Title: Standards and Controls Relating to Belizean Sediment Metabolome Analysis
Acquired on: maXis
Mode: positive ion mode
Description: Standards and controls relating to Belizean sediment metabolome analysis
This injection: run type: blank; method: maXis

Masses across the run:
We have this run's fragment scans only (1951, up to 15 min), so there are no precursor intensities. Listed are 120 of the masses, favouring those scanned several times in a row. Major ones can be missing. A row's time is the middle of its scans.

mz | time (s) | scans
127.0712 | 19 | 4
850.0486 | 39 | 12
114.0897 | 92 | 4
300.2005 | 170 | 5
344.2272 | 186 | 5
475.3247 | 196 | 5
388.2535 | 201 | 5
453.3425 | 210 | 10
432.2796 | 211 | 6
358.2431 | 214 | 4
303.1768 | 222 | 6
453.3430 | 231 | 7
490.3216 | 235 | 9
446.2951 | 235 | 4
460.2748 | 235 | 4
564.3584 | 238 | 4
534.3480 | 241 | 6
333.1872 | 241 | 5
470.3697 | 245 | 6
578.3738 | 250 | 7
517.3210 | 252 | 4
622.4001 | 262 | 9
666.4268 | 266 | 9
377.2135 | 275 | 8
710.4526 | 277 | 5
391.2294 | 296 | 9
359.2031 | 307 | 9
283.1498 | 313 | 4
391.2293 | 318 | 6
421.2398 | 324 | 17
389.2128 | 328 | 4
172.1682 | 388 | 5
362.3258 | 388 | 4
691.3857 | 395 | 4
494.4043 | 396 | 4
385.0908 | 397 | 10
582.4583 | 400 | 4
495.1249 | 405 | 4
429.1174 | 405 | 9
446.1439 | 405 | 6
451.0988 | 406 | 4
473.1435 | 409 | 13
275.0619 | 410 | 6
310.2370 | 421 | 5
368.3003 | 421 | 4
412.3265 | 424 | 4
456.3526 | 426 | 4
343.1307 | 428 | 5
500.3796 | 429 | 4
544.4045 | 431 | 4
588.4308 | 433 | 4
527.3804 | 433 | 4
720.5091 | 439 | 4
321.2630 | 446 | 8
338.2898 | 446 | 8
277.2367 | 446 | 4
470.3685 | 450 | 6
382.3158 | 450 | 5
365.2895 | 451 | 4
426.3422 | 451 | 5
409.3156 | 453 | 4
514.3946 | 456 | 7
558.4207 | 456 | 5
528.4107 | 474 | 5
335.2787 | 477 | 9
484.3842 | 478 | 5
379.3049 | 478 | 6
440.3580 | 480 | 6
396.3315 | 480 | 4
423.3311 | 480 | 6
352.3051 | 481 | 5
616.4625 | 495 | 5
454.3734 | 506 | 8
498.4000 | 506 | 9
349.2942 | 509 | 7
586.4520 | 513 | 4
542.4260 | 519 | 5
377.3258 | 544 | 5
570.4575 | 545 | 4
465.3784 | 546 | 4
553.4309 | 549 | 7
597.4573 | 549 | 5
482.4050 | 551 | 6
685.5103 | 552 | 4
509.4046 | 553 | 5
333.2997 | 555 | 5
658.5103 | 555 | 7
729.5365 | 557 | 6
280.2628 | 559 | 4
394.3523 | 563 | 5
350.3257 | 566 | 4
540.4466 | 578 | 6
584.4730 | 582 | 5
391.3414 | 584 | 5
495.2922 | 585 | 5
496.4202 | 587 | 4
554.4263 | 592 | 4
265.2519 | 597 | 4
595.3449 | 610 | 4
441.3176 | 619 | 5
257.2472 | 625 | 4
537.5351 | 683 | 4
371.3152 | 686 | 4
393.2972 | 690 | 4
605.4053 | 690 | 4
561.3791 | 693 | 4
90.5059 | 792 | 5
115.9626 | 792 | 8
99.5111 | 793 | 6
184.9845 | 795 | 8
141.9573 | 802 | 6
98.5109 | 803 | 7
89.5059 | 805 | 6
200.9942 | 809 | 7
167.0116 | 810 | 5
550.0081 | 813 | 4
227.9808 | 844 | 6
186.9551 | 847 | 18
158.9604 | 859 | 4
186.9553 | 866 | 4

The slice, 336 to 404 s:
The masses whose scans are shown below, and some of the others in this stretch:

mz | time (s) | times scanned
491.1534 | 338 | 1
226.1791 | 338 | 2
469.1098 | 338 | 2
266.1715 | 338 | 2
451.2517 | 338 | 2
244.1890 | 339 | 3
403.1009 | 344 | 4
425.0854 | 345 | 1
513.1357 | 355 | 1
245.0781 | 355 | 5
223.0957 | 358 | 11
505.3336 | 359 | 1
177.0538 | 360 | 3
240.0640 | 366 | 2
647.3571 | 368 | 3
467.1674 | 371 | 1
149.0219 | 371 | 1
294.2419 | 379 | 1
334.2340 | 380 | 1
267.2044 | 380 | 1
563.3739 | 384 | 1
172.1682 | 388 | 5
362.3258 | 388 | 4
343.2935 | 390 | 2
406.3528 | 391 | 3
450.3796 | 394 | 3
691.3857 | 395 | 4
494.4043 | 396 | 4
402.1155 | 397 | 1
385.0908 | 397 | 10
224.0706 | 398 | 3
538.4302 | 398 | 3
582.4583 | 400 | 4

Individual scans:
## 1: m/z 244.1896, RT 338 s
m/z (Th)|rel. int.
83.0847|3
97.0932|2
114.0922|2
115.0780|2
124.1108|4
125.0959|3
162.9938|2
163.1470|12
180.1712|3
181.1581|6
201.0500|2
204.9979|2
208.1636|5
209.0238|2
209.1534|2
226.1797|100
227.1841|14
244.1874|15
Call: Ion formula C13H26NO3+; adduct and structure open.

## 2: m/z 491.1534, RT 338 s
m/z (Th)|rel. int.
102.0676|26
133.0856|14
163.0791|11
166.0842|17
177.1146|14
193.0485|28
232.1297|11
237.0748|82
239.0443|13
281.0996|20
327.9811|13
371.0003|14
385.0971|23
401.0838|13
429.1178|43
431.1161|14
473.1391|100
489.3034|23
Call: Neutral losses: H2O to 473.1391. Small ions: 133.0856 C6H13O3+.

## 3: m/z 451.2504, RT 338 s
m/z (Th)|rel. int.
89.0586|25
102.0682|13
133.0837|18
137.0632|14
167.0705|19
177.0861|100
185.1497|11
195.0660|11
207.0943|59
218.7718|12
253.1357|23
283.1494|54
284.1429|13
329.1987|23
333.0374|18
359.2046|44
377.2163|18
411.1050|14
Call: Small ions: 89.0586 C4H9O2+. Commonly read as 89.0586 (polyethylene glycol unit), though other structures fit.

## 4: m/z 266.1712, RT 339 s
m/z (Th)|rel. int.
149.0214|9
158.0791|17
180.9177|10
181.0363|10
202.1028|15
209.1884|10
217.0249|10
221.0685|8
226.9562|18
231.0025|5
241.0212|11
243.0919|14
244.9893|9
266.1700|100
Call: Ion formula C13H25NNaO3+; adduct and structure open. Another ion of the same compound would help confirm this.

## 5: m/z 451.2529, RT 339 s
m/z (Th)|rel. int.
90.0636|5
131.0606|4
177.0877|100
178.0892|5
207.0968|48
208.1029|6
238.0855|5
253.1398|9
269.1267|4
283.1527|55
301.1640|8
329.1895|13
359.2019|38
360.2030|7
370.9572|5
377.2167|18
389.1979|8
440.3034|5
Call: Tentative composition C17H35N6O8+. Estimated probability 0.57.
Annotated peaks:
177.0877: C7H9N6+
301.1640: C16H21N4O2+
359.2019: C14H27N6O5+ loss of C3H8O3
Chance of each structure for C17H34N6O8 [M+H]+:
COCOCN(COC)c1nc(N(COC)COC)nc(N(COC)COCOC)n1 (0.16)
not listed (0.84)

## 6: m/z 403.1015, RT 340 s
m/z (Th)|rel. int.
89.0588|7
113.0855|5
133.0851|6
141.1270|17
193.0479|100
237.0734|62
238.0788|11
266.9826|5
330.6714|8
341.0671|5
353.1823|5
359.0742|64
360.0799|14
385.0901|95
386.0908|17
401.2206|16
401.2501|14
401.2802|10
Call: [M+H]+ of C20H18O9; best candidate, uncertain: O=C(O)c1ccc(C(=O)OCCOC(=O)c2ccc(C(=O)OCCO)cc2)cc1. Estimated probability 0.54.
Annotated peaks:
89.0588: C4H9O2+
193.0479: C10H9O4+
237.0734: C12H13O5+
359.0742: C18H15O8+ loss of C2H4O
385.0901: C20H17O8+ loss of H2O
Chance of each structure for C20H18O9 [M+H]+:
O=C(O)c1ccc(C(=O)OCCOC(=O)c2ccc(C(=O)OCCO)cc2)cc1 (0.54)
O=C(O)c1ccc(C(=O)OCCOCCOC(=O)c2ccc(C(=O)O)cc2)cc1 (0.03)
not listed (0.43)

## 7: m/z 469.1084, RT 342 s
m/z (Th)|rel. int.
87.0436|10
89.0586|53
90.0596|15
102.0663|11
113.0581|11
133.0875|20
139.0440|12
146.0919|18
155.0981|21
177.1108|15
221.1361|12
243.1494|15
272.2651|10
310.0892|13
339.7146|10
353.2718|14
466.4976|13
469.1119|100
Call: Small ions: 89.0586 C4H9O2+, 87.0436 C4H7O2+. Commonly read as 89.0586 (polyethylene glycol unit), though other structures fit.

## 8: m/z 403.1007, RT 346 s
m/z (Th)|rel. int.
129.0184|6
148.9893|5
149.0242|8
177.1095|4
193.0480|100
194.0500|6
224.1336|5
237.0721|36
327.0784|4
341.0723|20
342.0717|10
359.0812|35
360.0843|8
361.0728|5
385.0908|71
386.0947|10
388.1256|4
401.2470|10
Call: Tentative composition C20H19O9+. Estimated probability 0.57.
Annotated peaks:
193.0480: C10H9O4+
342.0717: C18H14O7+•
385.0908: C20H17O8+ loss of H2O
Chance of each structure for C20H18O9 [M+H]+:
O=C(O)c1ccc(C(=O)OCCOC(=O)c2ccc(C(=O)OCCO)cc2)cc1 (0.08)
O=C(O)c1ccccc1C(=O)OCCOCCOC(=O)c1ccccc1C(=O)O (0.05)
not listed (0.87)

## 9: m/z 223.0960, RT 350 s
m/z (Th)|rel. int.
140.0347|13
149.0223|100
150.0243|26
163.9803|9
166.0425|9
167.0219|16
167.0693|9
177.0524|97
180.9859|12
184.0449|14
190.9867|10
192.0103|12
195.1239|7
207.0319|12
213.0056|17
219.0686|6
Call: [M+H]+ of C12H14O4; a weak lead is Diethyl phthalate, CCOC(=O)c1ccccc1C(=O)OCC or something close to it. Estimated probability 0.67.
Annotated peaks:
149.0223: C8H5O3+ loss of C4H10O
167.0693: C9H11O3+ loss of C3H4O
177.0524: C10H9O3+ loss of C2H6O
Chance of each structure for C12H14O4 [M+H]+:
Diethyl phthalate, CCOC(=O)c1ccccc1C(=O)OCC (0.44)
not listed (0.56)

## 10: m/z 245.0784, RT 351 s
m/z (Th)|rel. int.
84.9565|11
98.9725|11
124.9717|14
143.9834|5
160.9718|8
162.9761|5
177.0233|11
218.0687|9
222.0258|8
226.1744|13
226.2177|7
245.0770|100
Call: Appears at about the same time as scan 9, and the two masses fit one molecule, C12H14O4, as [M+H]+ there and [M+Na]+ here. The ion is then C12H14NaO4+.

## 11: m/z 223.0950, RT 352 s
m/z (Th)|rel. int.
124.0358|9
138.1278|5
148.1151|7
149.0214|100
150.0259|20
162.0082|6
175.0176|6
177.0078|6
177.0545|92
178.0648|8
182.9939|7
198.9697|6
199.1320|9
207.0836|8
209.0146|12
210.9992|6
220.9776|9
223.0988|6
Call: Ion formula C12H15O4+; adduct and structure open. A better scan would help confirm this.

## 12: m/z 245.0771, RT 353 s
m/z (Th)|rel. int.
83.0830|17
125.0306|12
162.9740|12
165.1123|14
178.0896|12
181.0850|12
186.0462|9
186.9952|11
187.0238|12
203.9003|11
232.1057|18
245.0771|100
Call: Appears at about the same time as scan 9, and together they fit one molecule, C12H14O4, as [M+H]+ there and [M+Na]+ here. That would make the ion C12H14NaO4+.

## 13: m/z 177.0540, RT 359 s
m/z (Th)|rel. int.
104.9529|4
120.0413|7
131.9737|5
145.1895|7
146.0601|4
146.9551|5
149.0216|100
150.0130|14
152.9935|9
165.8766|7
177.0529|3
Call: [M+H-H2O]+ of C10H10O4; best candidate, uncertain: Monoethyl phthalate, CCOC(=O)c1ccccc1C(=O)O. A better scan would help confirm this. Estimated probability 0.70.
Annotated peaks:
149.0216: C8H5O3+ loss of C2H4
177.0529: C10H9O3+ precursor
Chance of each structure for C10H10O4 [M+H-H2O]+:
Monoethyl phthalate, CCOC(=O)c1ccccc1C(=O)O (0.70)
not listed (0.30)

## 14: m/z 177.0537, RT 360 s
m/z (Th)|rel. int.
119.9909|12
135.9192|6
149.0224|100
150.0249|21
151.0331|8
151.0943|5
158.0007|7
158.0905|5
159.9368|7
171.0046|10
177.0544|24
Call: [M+H-H2O]+ of C10H10O4; best candidate, uncertain: Monoethyl phthalate, CCOC(=O)c1ccccc1C(=O)O. A better scan would help confirm this. Estimated probability 0.69.
Annotated peaks:
149.0224: C8H5O3+ loss of C2H4
177.0544: C10H9O3+ precursor
Chance of each structure for C10H10O4 [M+H-H2O]+:
Monoethyl phthalate, CCOC(=O)c1ccccc1C(=O)O (0.69)
not listed (0.31)

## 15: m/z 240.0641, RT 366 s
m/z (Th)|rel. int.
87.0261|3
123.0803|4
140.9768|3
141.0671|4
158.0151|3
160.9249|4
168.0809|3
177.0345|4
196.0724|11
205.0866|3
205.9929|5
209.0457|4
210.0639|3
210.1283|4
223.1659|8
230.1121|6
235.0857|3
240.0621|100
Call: Neutral losses: CO2 to 196.0724.

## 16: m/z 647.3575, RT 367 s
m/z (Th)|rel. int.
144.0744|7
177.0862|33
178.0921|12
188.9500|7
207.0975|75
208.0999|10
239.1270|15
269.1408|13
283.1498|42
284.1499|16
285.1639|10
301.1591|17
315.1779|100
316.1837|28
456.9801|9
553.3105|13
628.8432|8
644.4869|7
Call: [M+H]+ of C24H46N12O9; best candidate, uncertain: COCN(COC)c1nc(NCOCNc2nc(N(COC)COC)nc(N(COC)COC)n2)nc(N(COC)COC)n1. A better scan would help confirm this. Estimated probability 0.52.
Annotated peaks:
207.0975: C8H11N6O+
283.1498: C11H19N6O3+
553.3105: C18H41N12O8+ loss of C6H6O
Chance of each structure for C24H46N12O9 [M+H]+:
COCN(COC)c1nc(NCOCNc2nc(N(COC)COC)nc(N(COC)COC)n2)nc(N(COC)COC)n1 (0.52)
not listed (0.48)

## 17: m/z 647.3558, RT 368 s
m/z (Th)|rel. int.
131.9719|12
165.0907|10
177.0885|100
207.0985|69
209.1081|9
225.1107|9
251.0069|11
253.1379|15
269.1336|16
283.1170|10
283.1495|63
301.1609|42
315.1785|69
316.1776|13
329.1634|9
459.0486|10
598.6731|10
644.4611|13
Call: [M+H]+ of C24H46N12O9; best candidate, uncertain: COCN(COC)c1nc(NCOCNc2nc(N(COC)COC)nc(N(COC)COC)n2)nc(N(COC)COC)n1. Estimated probability 0.53.
Annotated peaks:
165.0907: C10H13O2+
177.0885: C9H11N3O+•
207.0985: C10H13N3O2+•
225.1107: C12H17O4+
283.1170: C15H15N4O2+
283.1495: C11H19N6O3+
Chance of each structure for C24H46N12O9 [M+H]+:
COCN(COC)c1nc(NCOCNc2nc(N(COC)COC)nc(N(COC)COC)n2)nc(N(COC)COC)n1 (0.53)
not listed (0.47)

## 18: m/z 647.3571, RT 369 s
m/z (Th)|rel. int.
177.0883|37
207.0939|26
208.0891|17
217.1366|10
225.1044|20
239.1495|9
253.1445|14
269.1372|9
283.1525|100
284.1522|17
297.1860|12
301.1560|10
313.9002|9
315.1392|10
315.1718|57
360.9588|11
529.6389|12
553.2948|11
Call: [M+H]+ of C24H46N12O9; best candidate, uncertain: COCN(COC)c1nc(NCOCNc2nc(N(COC)COC)nc(N(COC)COC)n2)nc(N(COC)COC)n1. A better scan would help confirm this. Estimated probability 0.52.
Annotated peaks:
177.0883: C9H11N3O+•
239.1495: C11H19N4O2+
297.1860: C9H25N6O5+
553.2948: C23H39N9O7+•
Chance of each structure for C24H46N12O9 [M+H]+:
COCN(COC)c1nc(NCOCNc2nc(N(COC)COC)nc(N(COC)COC)n2)nc(N(COC)COC)n1 (0.52)
not listed (0.48)

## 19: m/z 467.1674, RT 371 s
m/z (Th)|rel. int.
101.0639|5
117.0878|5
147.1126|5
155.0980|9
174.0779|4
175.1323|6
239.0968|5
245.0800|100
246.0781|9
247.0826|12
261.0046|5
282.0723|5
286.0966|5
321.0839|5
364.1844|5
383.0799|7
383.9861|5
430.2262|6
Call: Tentative composition C24H28NaO8+. Estimated probability 0.87.
Annotated peaks:
175.1323: C9H19O3+
245.0800: C14H13O4+

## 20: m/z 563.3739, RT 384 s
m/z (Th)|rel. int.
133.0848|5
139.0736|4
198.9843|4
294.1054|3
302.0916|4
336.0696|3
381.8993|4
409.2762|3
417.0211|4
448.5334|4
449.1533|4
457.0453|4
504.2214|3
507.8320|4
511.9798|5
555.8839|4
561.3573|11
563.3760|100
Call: Tentative composition C27H56NaO10+. Another ion of the same compound would help confirm this.

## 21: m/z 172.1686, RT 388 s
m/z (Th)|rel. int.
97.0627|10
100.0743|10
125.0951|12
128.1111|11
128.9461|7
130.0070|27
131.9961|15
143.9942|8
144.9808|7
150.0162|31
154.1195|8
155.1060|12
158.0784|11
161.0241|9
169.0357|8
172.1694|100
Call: Not annotated.

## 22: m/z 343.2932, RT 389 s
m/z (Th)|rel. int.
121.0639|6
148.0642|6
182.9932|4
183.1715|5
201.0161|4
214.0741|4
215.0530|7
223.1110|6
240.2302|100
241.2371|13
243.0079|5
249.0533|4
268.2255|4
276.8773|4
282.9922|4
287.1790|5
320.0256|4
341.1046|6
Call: Ion formula C19H39N2O3+; adduct and structure open. A better scan would help confirm this. Estimated probability 0.92.
Annotated peaks:
121.0639: C8H9O+
240.2302: C15H30NO+

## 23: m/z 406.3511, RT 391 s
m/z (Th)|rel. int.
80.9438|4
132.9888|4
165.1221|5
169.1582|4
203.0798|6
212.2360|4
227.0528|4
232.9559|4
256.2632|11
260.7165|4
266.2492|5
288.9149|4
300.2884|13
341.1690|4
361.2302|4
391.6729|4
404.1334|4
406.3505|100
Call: Small ions: 169.1582 C11H21O+, 165.1221 C6H17N2O3+.

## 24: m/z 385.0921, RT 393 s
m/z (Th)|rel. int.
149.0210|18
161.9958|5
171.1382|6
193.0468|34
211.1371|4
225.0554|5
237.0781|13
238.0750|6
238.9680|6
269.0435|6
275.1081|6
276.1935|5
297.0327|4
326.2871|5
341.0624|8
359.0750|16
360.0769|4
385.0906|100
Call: Tentative composition C20H17O8+. A better scan would help confirm this.

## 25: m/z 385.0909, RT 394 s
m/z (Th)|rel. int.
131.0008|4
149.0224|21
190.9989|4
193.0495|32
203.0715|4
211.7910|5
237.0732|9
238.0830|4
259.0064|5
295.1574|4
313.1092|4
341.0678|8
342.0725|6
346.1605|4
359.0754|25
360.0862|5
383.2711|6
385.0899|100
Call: Tentative composition C20H17O8+.

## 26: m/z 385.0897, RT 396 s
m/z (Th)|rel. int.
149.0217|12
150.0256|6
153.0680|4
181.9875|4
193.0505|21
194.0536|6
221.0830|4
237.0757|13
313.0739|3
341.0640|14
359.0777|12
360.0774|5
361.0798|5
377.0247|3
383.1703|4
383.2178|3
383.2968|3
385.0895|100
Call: Tentative composition C20H17O8+. A better scan would help confirm this.

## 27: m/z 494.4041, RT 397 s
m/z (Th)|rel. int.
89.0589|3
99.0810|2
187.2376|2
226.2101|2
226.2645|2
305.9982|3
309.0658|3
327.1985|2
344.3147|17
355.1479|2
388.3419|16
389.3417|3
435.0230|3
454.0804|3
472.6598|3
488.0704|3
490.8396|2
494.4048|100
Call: Small ions: 89.0589 C4H9O2+. Commonly read as 89.0589 (polyethylene glycol unit), though other structures fit.

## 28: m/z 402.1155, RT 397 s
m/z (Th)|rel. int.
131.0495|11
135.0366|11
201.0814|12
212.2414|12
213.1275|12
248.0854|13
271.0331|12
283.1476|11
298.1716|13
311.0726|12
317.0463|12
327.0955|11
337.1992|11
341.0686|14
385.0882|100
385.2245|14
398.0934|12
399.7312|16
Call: Neutral losses: NH3 to 385.0882.

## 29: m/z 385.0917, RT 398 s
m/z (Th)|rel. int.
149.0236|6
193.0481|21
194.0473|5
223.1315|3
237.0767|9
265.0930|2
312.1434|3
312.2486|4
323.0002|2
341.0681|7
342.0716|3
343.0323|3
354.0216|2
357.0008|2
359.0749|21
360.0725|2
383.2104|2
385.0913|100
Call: Ion formula C20H17O8+; adduct and structure open. A better scan would help confirm this.

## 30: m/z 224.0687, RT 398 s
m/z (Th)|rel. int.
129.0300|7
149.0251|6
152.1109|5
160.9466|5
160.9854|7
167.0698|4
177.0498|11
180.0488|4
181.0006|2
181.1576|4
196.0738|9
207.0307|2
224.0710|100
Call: Neutral losses: CO to 196.0738. Small ions: 167.0698 C9H11O3+.

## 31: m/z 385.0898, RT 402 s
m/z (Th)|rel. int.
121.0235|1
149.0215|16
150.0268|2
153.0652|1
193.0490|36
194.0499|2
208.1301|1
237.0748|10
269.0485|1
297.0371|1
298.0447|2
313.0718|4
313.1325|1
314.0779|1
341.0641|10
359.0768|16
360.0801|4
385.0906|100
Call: Ion formula C20H17O8+; adduct and structure open. Estimated probability 0.98.
Annotated peaks:
149.0215: C8H5O3+
193.0490: C10H9O4+
237.0748: C12H13O5+
297.0371: C16H9O6+ loss of C4H8O2
341.0641: C18H13O7+ loss of C2H4O
385.0906: C20H17O8+ precursor

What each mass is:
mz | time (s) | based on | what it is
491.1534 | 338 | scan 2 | unassigned
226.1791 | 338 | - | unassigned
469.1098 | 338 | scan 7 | unassigned
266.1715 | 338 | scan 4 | probably C13H25NNaO3+
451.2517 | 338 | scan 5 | tentatively C17H35N6O8+
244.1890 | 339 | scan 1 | probably C13H26NO3+
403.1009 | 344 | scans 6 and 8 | tentatively O=C(O)c1ccc(C(=O)OCCOC(=O)c2ccc(C(=O)OCCO)cc2)cc1, C20H18O9 [M+H]+, usually a lab contaminant
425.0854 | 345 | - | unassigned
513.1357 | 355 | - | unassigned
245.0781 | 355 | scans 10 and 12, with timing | probably [M+Na]+ of the molecule that gives 223.0957 (tentatively Diethyl phthalate or an isomer), usually a lab contaminant
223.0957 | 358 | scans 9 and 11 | tentatively Diethyl phthalate or an isomer, C12H14O4 [M+H]+, usually a lab contaminant
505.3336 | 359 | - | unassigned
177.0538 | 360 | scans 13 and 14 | tentatively Monoethyl phthalate, C10H10O4 [M+H-H2O]+, usually a lab contaminant
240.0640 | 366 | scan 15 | unassigned
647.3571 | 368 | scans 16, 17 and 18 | tentatively COCN(COC)c1nc(NCOCNc2nc(N(COC)COC)nc(N(COC)COC)n2)nc(N(COC)COC)n1, C24H46N12O9 [M+H]+, usually a lab contaminant
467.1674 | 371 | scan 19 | tentatively C24H28NaO8+
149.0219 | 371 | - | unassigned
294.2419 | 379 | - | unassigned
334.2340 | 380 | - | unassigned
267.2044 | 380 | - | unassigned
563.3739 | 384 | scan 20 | tentatively C27H56NaO10+
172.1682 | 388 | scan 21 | unassigned
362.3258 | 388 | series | likely an ethoxylated polymer, one of a series 44.026 Da apart in neutral mass
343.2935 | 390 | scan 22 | probably C19H39N2O3+
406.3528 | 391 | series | likely an ethoxylated polymer, one of a series 44.026 Da apart in neutral mass
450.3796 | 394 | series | likely an ethoxylated polymer, one of a series 44.026 Da apart in neutral mass
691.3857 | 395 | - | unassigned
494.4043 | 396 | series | likely an ethoxylated polymer, one of a series 44.026 Da apart in neutral mass
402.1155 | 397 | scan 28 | unassigned
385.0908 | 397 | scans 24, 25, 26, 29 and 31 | tentatively C20H17O8+
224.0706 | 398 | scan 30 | unassigned
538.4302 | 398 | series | likely an ethoxylated polymer, one of a series 44.026 Da apart in neutral mass
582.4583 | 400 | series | likely an ethoxylated polymer, one of a series 44.026 Da apart in neutral mass

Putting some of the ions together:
- At 358 s, 2 masses probably come from one molecule, tentatively Diethyl phthalate or an isomer (C12H14O4), usually a lab contaminant: 223.0957 [M+H]+ and 245.0781 [M+Na]+.